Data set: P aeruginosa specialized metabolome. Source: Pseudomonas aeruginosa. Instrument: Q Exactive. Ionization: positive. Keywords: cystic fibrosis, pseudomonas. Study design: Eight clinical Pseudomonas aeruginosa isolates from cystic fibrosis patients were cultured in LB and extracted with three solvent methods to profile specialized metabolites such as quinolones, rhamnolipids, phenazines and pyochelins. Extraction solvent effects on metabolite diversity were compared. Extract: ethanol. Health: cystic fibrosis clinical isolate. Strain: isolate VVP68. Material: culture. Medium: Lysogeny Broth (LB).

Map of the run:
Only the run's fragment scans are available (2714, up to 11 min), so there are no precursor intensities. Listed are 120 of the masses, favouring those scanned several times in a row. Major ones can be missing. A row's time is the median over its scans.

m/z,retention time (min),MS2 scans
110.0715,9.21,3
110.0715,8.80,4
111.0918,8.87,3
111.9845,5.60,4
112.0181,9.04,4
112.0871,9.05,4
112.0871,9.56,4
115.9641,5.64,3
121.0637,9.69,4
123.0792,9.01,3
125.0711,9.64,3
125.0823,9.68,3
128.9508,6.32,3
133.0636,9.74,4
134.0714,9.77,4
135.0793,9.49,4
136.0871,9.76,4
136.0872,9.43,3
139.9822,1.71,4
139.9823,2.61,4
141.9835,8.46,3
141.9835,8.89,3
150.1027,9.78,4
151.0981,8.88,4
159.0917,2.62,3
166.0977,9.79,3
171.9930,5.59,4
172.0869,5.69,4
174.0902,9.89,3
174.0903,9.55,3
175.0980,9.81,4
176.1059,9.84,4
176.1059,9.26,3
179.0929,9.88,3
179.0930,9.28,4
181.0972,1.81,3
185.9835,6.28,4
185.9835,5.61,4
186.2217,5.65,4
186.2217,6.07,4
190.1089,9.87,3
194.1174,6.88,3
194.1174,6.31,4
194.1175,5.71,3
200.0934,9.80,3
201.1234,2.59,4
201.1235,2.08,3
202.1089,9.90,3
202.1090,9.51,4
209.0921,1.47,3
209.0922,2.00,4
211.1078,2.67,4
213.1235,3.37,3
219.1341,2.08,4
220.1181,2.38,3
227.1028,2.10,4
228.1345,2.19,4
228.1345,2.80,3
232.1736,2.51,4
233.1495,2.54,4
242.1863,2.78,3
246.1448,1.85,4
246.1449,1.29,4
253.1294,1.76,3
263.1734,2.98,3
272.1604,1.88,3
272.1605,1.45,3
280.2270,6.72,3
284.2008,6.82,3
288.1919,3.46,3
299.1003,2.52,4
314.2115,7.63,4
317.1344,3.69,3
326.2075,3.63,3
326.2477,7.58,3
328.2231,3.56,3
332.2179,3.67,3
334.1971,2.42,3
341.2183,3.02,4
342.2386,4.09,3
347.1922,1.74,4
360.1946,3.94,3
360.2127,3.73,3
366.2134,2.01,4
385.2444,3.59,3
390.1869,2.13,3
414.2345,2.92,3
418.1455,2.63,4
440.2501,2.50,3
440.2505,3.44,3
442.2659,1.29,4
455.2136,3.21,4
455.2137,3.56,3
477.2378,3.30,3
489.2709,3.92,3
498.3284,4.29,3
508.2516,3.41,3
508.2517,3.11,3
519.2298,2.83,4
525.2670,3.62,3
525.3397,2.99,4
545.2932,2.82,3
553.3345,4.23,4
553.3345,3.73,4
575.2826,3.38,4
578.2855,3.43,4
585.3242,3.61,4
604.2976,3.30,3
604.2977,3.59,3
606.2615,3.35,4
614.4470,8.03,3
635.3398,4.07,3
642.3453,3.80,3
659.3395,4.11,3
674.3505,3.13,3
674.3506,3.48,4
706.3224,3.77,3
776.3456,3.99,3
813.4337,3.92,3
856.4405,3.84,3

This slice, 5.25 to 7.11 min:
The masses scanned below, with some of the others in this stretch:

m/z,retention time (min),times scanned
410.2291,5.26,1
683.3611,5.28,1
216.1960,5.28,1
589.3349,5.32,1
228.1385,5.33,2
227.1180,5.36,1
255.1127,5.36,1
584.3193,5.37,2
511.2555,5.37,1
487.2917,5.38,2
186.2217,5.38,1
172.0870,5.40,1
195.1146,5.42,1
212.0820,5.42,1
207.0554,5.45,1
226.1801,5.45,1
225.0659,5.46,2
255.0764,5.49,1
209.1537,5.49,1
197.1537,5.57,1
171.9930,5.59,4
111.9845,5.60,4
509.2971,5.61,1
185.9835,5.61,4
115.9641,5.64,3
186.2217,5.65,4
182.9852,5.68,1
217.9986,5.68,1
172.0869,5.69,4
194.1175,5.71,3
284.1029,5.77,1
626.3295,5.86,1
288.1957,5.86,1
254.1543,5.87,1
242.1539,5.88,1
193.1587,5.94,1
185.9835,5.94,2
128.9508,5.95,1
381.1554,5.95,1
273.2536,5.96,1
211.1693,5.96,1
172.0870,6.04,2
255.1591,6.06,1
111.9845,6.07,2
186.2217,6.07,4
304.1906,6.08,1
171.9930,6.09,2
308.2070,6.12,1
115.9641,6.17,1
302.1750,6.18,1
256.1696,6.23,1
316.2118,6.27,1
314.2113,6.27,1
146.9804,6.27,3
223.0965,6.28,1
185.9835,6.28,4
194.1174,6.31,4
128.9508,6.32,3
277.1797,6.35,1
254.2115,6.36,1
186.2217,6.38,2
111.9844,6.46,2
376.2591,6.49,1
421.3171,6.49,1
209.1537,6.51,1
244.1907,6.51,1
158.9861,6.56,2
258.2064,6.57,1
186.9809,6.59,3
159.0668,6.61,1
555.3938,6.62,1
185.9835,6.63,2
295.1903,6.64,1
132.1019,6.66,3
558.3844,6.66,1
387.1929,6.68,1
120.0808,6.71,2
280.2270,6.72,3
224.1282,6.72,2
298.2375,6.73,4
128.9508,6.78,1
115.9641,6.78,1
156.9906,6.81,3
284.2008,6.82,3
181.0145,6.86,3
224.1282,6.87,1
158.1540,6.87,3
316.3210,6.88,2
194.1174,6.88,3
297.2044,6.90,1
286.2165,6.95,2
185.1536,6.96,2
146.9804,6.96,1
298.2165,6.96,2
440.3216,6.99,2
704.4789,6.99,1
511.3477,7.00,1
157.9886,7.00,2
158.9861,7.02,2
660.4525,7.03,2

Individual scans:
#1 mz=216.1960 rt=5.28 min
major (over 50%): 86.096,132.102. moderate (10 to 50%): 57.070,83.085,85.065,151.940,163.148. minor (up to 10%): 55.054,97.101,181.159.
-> C12H26NO2+; most likely C12H25NO2 as [M+H]+. No structure assigned.
Fragment ions:
- 55.054 = C4H7+ loss of C8H19NO2
- 57.070 = C4H9+ loss of C8H17NO2
- 83.085 = C6H11+ loss of C6H15NO2
- 85.065 = C5H9O+ loss of C7H17NO
- 86.096 = C5H12N+ loss of C7H14O2
- 97.101 = C7H13+ loss of C5H13NO2
- 132.102 = C6H14NO2+ loss of C6H12
- 163.148 = C12H19+ loss of 2 H2O + NH3
- 181.159 = C12H21O+ loss of H2O + NH3

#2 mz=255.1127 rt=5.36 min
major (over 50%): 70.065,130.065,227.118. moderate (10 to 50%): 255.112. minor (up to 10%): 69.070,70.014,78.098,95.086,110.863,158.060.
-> The ion is C15H15N2O2+. Class: Carboxylic acids and derivatives.
Fragment ions:
- 70.065 = C4H8N+ loss of C11H7NO2
- 95.086 = C7H11+ loss of C8H4N2O2
- 130.065 = C9H8N+ loss of C6H7NO2
- 158.060 = C10H8NO+ loss of C5H7NO
- 227.118 = C14H15N2O+ loss of CO
- 255.112 = C15H15N2O2+ precursor

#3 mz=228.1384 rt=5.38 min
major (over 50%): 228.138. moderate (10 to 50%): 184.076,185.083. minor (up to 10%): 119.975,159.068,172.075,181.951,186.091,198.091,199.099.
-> Precursor ion composition C15H18NO+; no structure assigned.
Fragment ions:
- 159.068 = C10H9NO+•
- 172.075 = C11H10NO+ loss of C4H8
- 184.076 = C12H10NO+ loss of C3H8
- 185.083 = C12H11NO+•
- 186.091 = C12H12NO+ loss of C3H6
- 198.091 = C13H12NO+ loss of C2H6
- 199.099 = C13H13NO+•
- 228.138 = C15H18NO+ precursor

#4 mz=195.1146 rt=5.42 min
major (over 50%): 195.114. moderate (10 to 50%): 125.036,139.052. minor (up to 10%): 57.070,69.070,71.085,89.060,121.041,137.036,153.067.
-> C8H20O3P+; most likely C8H19O3P as [M+H]+. No structure assigned. Class: Organic phosphonic acids and derivatives.
Structure candidates for C8H19O3P [M+H]+, most likely first:
- Octylphosphonic acid, CCCCCCCCP(=O)(O)O, p=27%
- not listed, p=73%
Fragment ions:
- 57.070 = C4H9+ loss of C4H11O3P
- 69.070 = C5H9+
- 71.085 = C5H11+ loss of C3H9O3P
- 125.036 = C3H10O3P+ loss of C5H10
- 137.036 = C4H10O3P+ loss of C4H10
- 139.052 = C4H12O3P+ loss of C4H8
- 153.067 = C5H14O3P+ loss of C3H6
- 195.114 = C8H20O3P+ precursor

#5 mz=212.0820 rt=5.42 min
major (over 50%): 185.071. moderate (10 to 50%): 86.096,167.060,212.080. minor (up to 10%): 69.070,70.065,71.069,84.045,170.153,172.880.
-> C12H10N3O+; most likely C12H9N3O as [M+H]+. No structure assigned.
Structure candidates for C12H9N3O [M+H]+, most likely first:
- 9H-Pyrido[3,4-b]indole-1-carboxamide, NC(=O)c1nccc2c1[nH]c1ccccc12, p=25%
- 9H-pyrido[3,4-b]indole-3-carboxamide, NC(=O)c1cc2c(cn1)[nH]c1ccccc12, p=12%
- not listed, p=63%
Fragment ions:
- 84.045 = C4H6NO+ loss of C8H4N2
- 167.060 = C11H7N2+ loss of CH3NO
- 185.071 = C11H9N2O+ loss of HCN
- 212.080 = C12H10N3O+ precursor

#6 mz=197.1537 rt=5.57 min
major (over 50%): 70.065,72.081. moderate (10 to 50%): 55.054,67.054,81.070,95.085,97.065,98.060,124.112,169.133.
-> Small ions: 169.133 C9H17N2O+, 124.112 C8H14N+, 97.065 C6H9O+, 95.085 C7H11+, 81.070 C6H9+, 67.054 C5H7+, 55.054 C4H7+. No confident formula. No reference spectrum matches.

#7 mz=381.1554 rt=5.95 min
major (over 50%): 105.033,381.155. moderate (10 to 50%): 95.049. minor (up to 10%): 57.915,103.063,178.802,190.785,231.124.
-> Best ion formula, uncertain: C20H21N4O4+.
Structure candidates for C20H20N4O4 [M+H]+, most likely first:
- CCC(C)C(C(=O)O)N(C(=O)c1ccccc1)C(=O)c1cccc(N=[N+]=[N-])c1 (in silico), p=12%
- not listed, p=88%
Fragment ions:
- 95.049 = C6H7O+
- 105.033 = C7H5O+
- 231.124 = C12H15N4O+ loss of C8H6O3
- 381.155 = C20H21N4O4+ precursor

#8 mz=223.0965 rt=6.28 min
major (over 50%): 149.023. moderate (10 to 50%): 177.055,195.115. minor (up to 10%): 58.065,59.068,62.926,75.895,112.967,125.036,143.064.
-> Tentatively Diethyl phthalate, CCOC(=O)c1ccccc1C(=O)OCC (C12H14O4, [M+H]+).
Structure candidates for C12H14O4 [M+H]+, most likely first:
- Diethyl phthalate, CCOC(=O)c1ccccc1C(=O)OCC, p=61%
- Monobutyl phthalate, CCCCOC(=O)c1ccccc1C(=O)O, p=3%
- not listed, p=36%
Fragment ions:
- 149.023 = C8H5O3+ loss of C4H10O
- 177.055 = C10H9O3+ loss of C2H6O

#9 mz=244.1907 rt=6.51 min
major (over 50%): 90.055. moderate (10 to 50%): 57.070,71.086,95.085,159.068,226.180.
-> C13H26NO3+; most likely C13H25NO3 as [M+H]+. No structure assigned. Class: Carboxylic acids and derivatives.
Structure candidates for C13H25NO3 [M+H]+, most likely first:
- Ala-C10:0, CCCCCCCCCC(=O)NC(C)C(=O)O, p=24%
- not listed, p=76%
Fragment ions:
- 57.070 = C4H9+ loss of C9H17NO3
- 71.086 = C5H11+ loss of C8H15NO3
- 90.055 = C3H8NO2+ loss of C10H18O
- 95.085 = C7H11+ loss of C6H15NO3
- 226.180 = C13H24NO2+ loss of H2O

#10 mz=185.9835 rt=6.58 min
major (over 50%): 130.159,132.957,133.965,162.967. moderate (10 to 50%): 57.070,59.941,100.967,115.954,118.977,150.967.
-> Likely inorganic or metal-containing ion.

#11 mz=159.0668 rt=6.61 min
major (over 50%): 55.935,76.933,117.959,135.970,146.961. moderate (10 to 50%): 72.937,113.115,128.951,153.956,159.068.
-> Likely inorganic or metal-containing ion.

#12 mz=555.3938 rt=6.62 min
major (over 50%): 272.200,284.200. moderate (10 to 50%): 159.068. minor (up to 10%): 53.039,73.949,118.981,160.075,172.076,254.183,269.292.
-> Best ion formula, uncertain: C37H51N2O2+.
Fragment ions:
- 159.068 = C10H9NO+•
- 160.075 = C10H10NO+
- 172.076 = C11H10NO+
- 272.200 = C18H26NO+
- 284.200 = C19H26NO+

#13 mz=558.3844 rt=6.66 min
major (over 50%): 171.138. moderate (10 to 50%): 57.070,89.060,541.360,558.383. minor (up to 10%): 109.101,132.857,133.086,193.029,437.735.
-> [M+NH4]+ of C26H52O11, probably CCCCCCCC(=O)OCCOCCOCCOCCOCCOCCOCCOCCOCCO. Class: Fatty Acyls.
Structure candidates for C26H52O11 [M+NH4]+, most likely first:
- CCCCCCCC(=O)OCCOCCOCCOCCOCCOCCOCCOCCOCCO, p=73%
- CCCCC(CC)C(=O)OCCOCCOCCOCCOCCOCCOCCOCCOCCO, p=5%
- not listed, p=22%
Fragment ions:
- 57.070 = C4H9+ (piece *CCCC)
- 89.060 = C4H9O2+ (piece *CCOCCO)
- 133.086 = C6H13O3+ (piece *CCOCCOCCO)
- 171.138 = C10H19O2+ (piece *CCOC(=O)CCCCCCC)
- 558.383 = C26H56NO11+ precursor

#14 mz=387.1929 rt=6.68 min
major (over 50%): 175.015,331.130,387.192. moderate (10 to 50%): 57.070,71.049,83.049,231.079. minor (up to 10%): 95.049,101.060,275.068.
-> Best ion formula, uncertain: C21H27N2O5+.

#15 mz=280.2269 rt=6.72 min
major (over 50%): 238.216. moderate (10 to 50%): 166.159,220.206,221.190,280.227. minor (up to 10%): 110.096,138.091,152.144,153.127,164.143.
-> The ion is C17H30NO2+.
Fragment ions:
- 110.096 = C7H12N+ loss of C10H18O2
- 138.091 = C8H12NO+ loss of C9H18O
- 152.144 = C10H18N+ loss of C7H12O2
- 153.127 = C10H17O+ loss of C7H13NO
- 164.143 = C11H18N+ loss of C6H12O2
- 166.159 = C11H20N+ loss of C6H10O2
- 220.206 = C15H26N+ loss of C2H4O2
- 221.190 = C15H25O+ loss of C2H5NO
- 238.216 = C15H28NO+ loss of C2H2O
- 280.227 = C17H30NO2+ precursor

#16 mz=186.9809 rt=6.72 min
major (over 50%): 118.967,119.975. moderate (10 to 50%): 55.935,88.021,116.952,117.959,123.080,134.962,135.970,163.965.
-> Likely inorganic or metal-containing ion.

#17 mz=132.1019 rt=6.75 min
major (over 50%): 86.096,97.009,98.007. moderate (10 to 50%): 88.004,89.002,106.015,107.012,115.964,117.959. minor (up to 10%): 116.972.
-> [M+H]+ of C6H13NO2; a weak lead is Leucine, CC(C)CC(N)C(=O)O or something close to it. Much of the strong signal is not assigned to this ion.

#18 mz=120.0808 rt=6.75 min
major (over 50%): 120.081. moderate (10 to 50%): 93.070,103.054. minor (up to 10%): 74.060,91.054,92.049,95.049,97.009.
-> The ion is C8H10N+.
Fragment ions:
- 91.054 = C7H7+ loss of CH3N
- 92.049 = C6H6N+ loss of C2H4
- 93.070 = C7H9+ loss of HCN
- 103.054 = C8H7+ loss of NH3
- 120.081 = C8H10N+ precursor

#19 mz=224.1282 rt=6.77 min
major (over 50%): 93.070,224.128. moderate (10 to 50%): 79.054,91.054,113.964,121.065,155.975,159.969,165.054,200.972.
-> The ion is C12H18NO3+.
Fragment ions:
- 79.054 = C6H7+ loss of C6H11NO3
- 91.054 = C7H7+ loss of C5H11NO3
- 93.070 = C7H9+ loss of C5H9NO3
- 121.065 = C8H9O+ loss of C4H9NO2
- 165.054 = C9H9O3+ loss of C3H9N
- 224.128 = C12H18NO3+ precursor

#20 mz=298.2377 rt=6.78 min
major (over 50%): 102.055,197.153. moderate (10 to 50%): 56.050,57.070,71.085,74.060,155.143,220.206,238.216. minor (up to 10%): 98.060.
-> The ion is C17H32NO3+.
Fragment ions:
- 56.050 = C3H6N+
- 57.070 = C4H9+
- 71.085 = C5H11+
- 74.060 = C3H8NO+
- 98.060 = C5H8NO+
- 102.055 = C4H8NO2+ loss of C13H24O
- 155.143 = C10H19O+ loss of C7H13NO2
- 197.153 = C12H21O2+ loss of C5H11NO
- 220.206 = C15H26N+ loss of C2H6O3
- 238.216 = C15H28NO+ loss of C2H4O2

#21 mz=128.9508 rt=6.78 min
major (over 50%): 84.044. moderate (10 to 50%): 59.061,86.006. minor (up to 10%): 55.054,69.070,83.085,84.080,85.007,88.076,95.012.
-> No confident formula. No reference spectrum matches.

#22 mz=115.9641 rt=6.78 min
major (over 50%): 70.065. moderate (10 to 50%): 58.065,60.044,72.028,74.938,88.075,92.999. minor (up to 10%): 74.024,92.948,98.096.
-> No confident formula. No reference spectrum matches.

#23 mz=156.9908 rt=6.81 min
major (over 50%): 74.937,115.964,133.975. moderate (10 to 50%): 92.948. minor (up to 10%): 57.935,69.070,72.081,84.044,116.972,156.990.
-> Likely inorganic or metal-containing ion.

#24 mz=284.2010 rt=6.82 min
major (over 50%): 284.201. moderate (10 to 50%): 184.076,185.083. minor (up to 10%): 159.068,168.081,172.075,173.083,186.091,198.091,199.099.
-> Formula only (level 4): C19H25NO, [M+H]+.
Fragment ions:
- 159.068 = C10H9NO+•
- 168.081 = C12H10N+ loss of C7H16O
- 172.075 = C11H10NO+ loss of C8H16
- 184.076 = C12H10NO+ loss of C7H16
- 185.083 = C12H11NO+•
- 186.091 = C12H12NO+ loss of C7H14
- 198.091 = C13H12NO+ loss of C6H14
- 284.201 = C19H26NO+ precursor

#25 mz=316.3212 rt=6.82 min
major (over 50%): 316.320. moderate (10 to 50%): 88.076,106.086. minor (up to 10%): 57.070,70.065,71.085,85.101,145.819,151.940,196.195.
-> The ion is C19H42NO2+.
Fragment ions:
- 57.070 = C4H9+
- 71.085 = C5H11+
- 85.101 = C6H13+
- 316.320 = C19H42NO2+ precursor

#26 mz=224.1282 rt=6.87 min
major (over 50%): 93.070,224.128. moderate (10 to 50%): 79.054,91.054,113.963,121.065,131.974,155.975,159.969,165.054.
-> The ion is C12H18NO3+.
Fragment ions:
- 79.054 = C6H7+ loss of C6H11NO3
- 91.054 = C7H7+ loss of C5H11NO3
- 93.070 = C7H9+ loss of C5H9NO3
- 121.065 = C8H9O+ loss of C4H9NO2
- 165.054 = C9H9O3+ loss of C3H9N
- 224.128 = C12H18NO3+ precursor

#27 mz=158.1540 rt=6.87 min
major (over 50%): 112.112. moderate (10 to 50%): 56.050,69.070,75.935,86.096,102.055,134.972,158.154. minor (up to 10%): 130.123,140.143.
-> C9H20NO+; most likely C9H19NO as [M+H]+. No structure assigned.
Fragment ions:
- 56.050 = C3H6N+ loss of C6H14O
- 69.070 = C5H9+ loss of C4H11NO
- 86.096 = C5H12N+ loss of C4H8O
- 112.112 = C7H14N+ loss of C2H6O
- 130.123 = C7H16NO+ loss of C2H4
- 140.143 = C9H18N+ loss of H2O
- 158.154 = C9H20NO+ precursor

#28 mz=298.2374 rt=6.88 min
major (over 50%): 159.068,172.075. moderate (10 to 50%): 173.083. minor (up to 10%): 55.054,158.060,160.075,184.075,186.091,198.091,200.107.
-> The ion is C17H32NO3+. A better scan would help confirm this.

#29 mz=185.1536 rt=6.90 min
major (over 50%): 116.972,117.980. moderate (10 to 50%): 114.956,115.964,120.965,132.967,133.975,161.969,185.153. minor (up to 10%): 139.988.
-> The ion is C11H21O2+. May be an in-source fragment. Much of the strong signal is not assigned to this ion.

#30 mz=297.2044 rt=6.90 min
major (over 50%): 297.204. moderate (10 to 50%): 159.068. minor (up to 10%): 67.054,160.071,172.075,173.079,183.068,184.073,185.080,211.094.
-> The ion is C20H26NO+. Class: Quinolines and derivatives. The selected precursor is its M+1 isotope peak.

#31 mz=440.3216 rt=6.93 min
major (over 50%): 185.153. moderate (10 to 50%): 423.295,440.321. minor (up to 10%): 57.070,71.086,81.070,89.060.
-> Tentatively CCCCCCCCC(=O)OCCOCCOCCOCCOCCOCCO (C21H42O8, [M+NH4]+). Class: Fatty Acyls.
Structure candidates for C21H42O8 [M+NH4]+, most likely first:
- CCCCCCCCC(=O)OCCOCCOCCOCCOCCOCCO, p=65%
- CC(CC(=O)OCCOCCOCCOCCOCCOCCO)CC(C)(C)C, p=5%
- not listed, p=30%
Fragment ions:
- 57.070 = C4H9+
- 71.086 = C5H11+
- 89.060 = C4H9O2+
- 185.153 = C11H21O2+
- 423.295 = C21H43O8+ loss of NH3
- 440.321 = C21H46NO8+ precursor

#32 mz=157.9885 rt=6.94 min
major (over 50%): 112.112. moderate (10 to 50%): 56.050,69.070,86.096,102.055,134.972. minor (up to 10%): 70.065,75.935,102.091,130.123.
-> No confident formula. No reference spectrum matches.

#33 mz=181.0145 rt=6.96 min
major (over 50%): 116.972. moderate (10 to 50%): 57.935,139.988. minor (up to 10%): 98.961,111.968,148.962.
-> Likely inorganic or metal-containing ion.

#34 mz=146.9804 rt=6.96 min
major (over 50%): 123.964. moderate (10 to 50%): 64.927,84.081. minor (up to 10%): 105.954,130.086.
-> Likely inorganic or metal-containing ion.

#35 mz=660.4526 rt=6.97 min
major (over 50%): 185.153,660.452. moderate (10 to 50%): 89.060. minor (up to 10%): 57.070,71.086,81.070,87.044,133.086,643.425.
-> [M+NH4]+ of C31H62O13, probably CCCCCCCCC(=O)OCCOCCOCCOCCOCCOCCOCCOCCOCCOCCOCCO. Class: Fatty Acyls.
Structure candidates for C31H62O13 [M+NH4]+, most likely first:
- CCCCCCCCC(=O)OCCOCCOCCOCCOCCOCCOCCOCCOCCOCCOCCO, p=71%
- not listed, p=29%
Fragment ions:
- 57.070 = C4H9+ (piece *CCCC)
- 71.086 = C5H11+ (piece *CCCCC)
- 81.070 = C6H9+
- 89.060 = C4H9O2+ (piece *CCOCCO)
- 133.086 = C6H13O3+ (piece *CCOCCOCCO)
- 185.153 = C11H21O2+ (piece *CCOC(=O)CCCCCCCC)
- 643.425 = C31H63O13+ loss of NH3
- 660.452 = C31H66NO13+ precursor

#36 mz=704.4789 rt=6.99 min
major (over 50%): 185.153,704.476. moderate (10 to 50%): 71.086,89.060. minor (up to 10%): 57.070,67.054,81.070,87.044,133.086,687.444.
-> Tentatively CCCCCCCCC(=O)OCCOCCOCCOCCOCCOCCOCCOCCOCCOCCOCCOCCO (C33H66O14, [M+NH4]+). Class: Fatty Acyls.
Structure candidates for C33H66O14 [M+NH4]+, most likely first:
- CCCCCCCCC(=O)OCCOCCOCCOCCOCCOCCOCCOCCOCCOCCOCCOCCO, p=66%
- not listed, p=34%
Fragment ions:
- 57.070 = C4H9+
- 71.086 = C5H11+
- 89.060 = C4H9O2+
- 133.086 = C6H13O3+
- 185.153 = C11H21O2+
- 704.476 = C33H70NO14+ precursor

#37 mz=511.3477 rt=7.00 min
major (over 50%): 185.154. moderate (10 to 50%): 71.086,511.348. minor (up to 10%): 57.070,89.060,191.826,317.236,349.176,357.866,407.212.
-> Tentatively CCCCCCCCC(=O)OCCOCCOCCOCCOCCOCCOCCOCCO (C25H50O10, [M+H]+). Class: Fatty Acyls.
Structure candidates for C25H50O10 [M+H]+, most likely first:
- CCCCCCCCC(=O)OCCOCCOCCOCCOCCOCCOCCOCCO, p=55%
- not listed, p=45%
Fragment ions:
- 57.070 = C4H9+
- 71.086 = C5H11+
- 89.060 = C4H9O2+
- 185.154 = C11H21O2+
- 511.348 = C25H51O10+ precursor

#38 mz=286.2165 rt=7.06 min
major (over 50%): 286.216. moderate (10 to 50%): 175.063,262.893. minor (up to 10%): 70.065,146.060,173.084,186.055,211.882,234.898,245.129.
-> The ion is C19H28NO+. A better scan would help confirm this.

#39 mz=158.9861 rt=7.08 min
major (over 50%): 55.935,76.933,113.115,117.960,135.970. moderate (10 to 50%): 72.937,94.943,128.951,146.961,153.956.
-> Likely inorganic or metal-containing ion.

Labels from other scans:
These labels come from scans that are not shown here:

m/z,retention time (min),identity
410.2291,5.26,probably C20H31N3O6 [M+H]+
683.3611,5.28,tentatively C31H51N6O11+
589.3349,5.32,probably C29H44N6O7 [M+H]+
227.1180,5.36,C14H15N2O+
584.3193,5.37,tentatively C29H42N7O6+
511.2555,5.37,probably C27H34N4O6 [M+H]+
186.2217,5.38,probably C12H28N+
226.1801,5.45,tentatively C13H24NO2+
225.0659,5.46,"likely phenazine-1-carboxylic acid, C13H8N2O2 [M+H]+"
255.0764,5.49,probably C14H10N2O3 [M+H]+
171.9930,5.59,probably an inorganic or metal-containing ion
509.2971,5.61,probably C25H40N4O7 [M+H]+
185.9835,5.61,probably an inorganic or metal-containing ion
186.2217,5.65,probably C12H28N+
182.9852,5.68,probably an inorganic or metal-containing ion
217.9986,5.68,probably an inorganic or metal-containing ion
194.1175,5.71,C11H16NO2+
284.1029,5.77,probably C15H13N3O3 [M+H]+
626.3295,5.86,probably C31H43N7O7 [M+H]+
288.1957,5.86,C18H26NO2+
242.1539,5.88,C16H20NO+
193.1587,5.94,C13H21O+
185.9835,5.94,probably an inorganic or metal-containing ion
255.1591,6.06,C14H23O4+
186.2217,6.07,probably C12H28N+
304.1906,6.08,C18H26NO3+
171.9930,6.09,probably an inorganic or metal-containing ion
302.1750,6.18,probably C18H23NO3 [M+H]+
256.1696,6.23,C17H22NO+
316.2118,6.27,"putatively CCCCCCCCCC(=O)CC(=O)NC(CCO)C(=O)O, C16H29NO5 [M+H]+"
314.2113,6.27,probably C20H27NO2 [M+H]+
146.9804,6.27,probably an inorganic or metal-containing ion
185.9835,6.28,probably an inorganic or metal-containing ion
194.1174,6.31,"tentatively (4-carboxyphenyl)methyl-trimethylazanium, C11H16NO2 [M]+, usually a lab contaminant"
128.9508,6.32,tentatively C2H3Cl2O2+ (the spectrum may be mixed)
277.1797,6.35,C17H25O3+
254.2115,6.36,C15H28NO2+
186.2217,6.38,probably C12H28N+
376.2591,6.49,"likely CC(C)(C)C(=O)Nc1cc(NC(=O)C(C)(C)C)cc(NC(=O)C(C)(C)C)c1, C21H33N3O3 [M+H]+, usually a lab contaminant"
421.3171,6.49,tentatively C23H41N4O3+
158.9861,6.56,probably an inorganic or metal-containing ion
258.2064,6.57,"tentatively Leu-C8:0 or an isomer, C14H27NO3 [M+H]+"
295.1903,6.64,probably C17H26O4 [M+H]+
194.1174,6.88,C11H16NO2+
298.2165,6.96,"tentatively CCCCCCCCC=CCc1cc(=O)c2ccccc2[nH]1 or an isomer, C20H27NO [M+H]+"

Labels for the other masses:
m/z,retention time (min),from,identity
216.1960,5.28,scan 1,probably C12H25NO2 [M+H]+
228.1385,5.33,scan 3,C15H18NO+
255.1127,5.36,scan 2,C15H15N2O2+
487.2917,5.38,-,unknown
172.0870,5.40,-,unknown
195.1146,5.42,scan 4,probably C8H19O3P [M+H]+
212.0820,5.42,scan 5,probably C12H9N3O [M+H]+
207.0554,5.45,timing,probably [M+H-H2O]+ of the molecule that gives 225.0659 (likely phenazine-1-carboxylic acid)
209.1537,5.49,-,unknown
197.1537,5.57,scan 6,unknown
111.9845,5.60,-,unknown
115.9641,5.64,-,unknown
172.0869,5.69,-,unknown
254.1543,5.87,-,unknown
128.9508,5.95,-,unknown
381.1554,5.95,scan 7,tentatively C20H21N4O4+
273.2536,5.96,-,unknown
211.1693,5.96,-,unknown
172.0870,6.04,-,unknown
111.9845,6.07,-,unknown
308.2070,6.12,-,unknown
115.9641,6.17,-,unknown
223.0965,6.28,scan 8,"tentatively Diethyl phthalate, C12H14O4 [M+H]+, usually a lab contaminant"
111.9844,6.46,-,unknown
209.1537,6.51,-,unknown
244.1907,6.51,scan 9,probably C13H25NO3 [M+H]+
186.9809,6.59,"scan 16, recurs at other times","probably an inorganic or metal-containing ion (perhaps background, or a peak's tail)"
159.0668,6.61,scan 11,probably an inorganic or metal-containing ion
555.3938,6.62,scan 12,tentatively C37H51N2O2+
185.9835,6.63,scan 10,probably an inorganic or metal-containing ion
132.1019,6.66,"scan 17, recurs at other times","tentatively Leucine or an isomer, C6H13NO2 [M+H]+ (the spectrum may be mixed) (perhaps background, or a peak's tail)"
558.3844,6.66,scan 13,"likely CCCCCCCC(=O)OCCOCCOCCOCCOCCOCCOCCOCCOCCO, C26H52O11 [M+NH4]+, usually a lab contaminant"
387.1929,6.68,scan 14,tentatively C21H27N2O5+
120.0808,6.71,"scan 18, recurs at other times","C8H10N+ (perhaps background, or a peak's tail)"
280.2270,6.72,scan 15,C17H30NO2+
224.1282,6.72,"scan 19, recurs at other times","C12H18NO3+ (perhaps background, or a peak's tail)"
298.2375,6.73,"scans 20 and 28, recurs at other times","C17H32NO3+ (perhaps background, or a peak's tail)"
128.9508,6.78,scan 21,unknown
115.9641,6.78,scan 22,unknown
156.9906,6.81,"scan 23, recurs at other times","probably an inorganic or metal-containing ion (perhaps background, or a peak's tail)"
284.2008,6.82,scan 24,probably C19H25NO [M+H]+
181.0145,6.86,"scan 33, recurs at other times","probably an inorganic or metal-containing ion (perhaps background, or a peak's tail)"
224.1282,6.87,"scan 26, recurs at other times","C12H18NO3+ (perhaps background, or a peak's tail)"
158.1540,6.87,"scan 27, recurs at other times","probably C9H19NO [M+H]+ (perhaps background, or a peak's tail)"
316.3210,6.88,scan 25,C19H42NO2+
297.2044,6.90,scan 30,perhaps an isotope peak of C20H26NO+
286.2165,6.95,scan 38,probably C19H28NO+
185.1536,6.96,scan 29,probably C11H21O2+ (the spectrum may be mixed)
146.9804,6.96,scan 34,probably an inorganic or metal-containing ion
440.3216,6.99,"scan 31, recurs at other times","tentatively CCCCCCCCC(=O)OCCOCCOCCOCCOCCOCCO, C21H42O8 [M+NH4]+, usually a lab contaminant (perhaps background, or a peak's tail)"
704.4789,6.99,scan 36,"tentatively CCCCCCCCC(=O)OCCOCCOCCOCCOCCOCCOCCOCCOCCOCCOCCOCCO, C33H66O14 [M+NH4]+, usually a lab contaminant"
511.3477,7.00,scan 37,"tentatively CCCCCCCCC(=O)OCCOCCOCCOCCOCCOCCOCCOCCO, C25H50O10 [M+H]+, usually a lab contaminant"
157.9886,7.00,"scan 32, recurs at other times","unknown (perhaps background, or a peak's tail)"
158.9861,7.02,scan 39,probably an inorganic or metal-containing ion
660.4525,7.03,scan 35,"likely CCCCCCCCC(=O)OCCOCCOCCOCCOCCOCCOCCOCCOCCOCCOCCO, C31H62O13 [M+NH4]+, usually a lab contaminant"

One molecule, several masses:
- At 5.46 min, 2 masses probably come from one molecule, likely phenazine-1-carboxylic acid (C13H8N2O2): 225.0659 [M+H]+ and 207.0554 [M+H-H2O]+.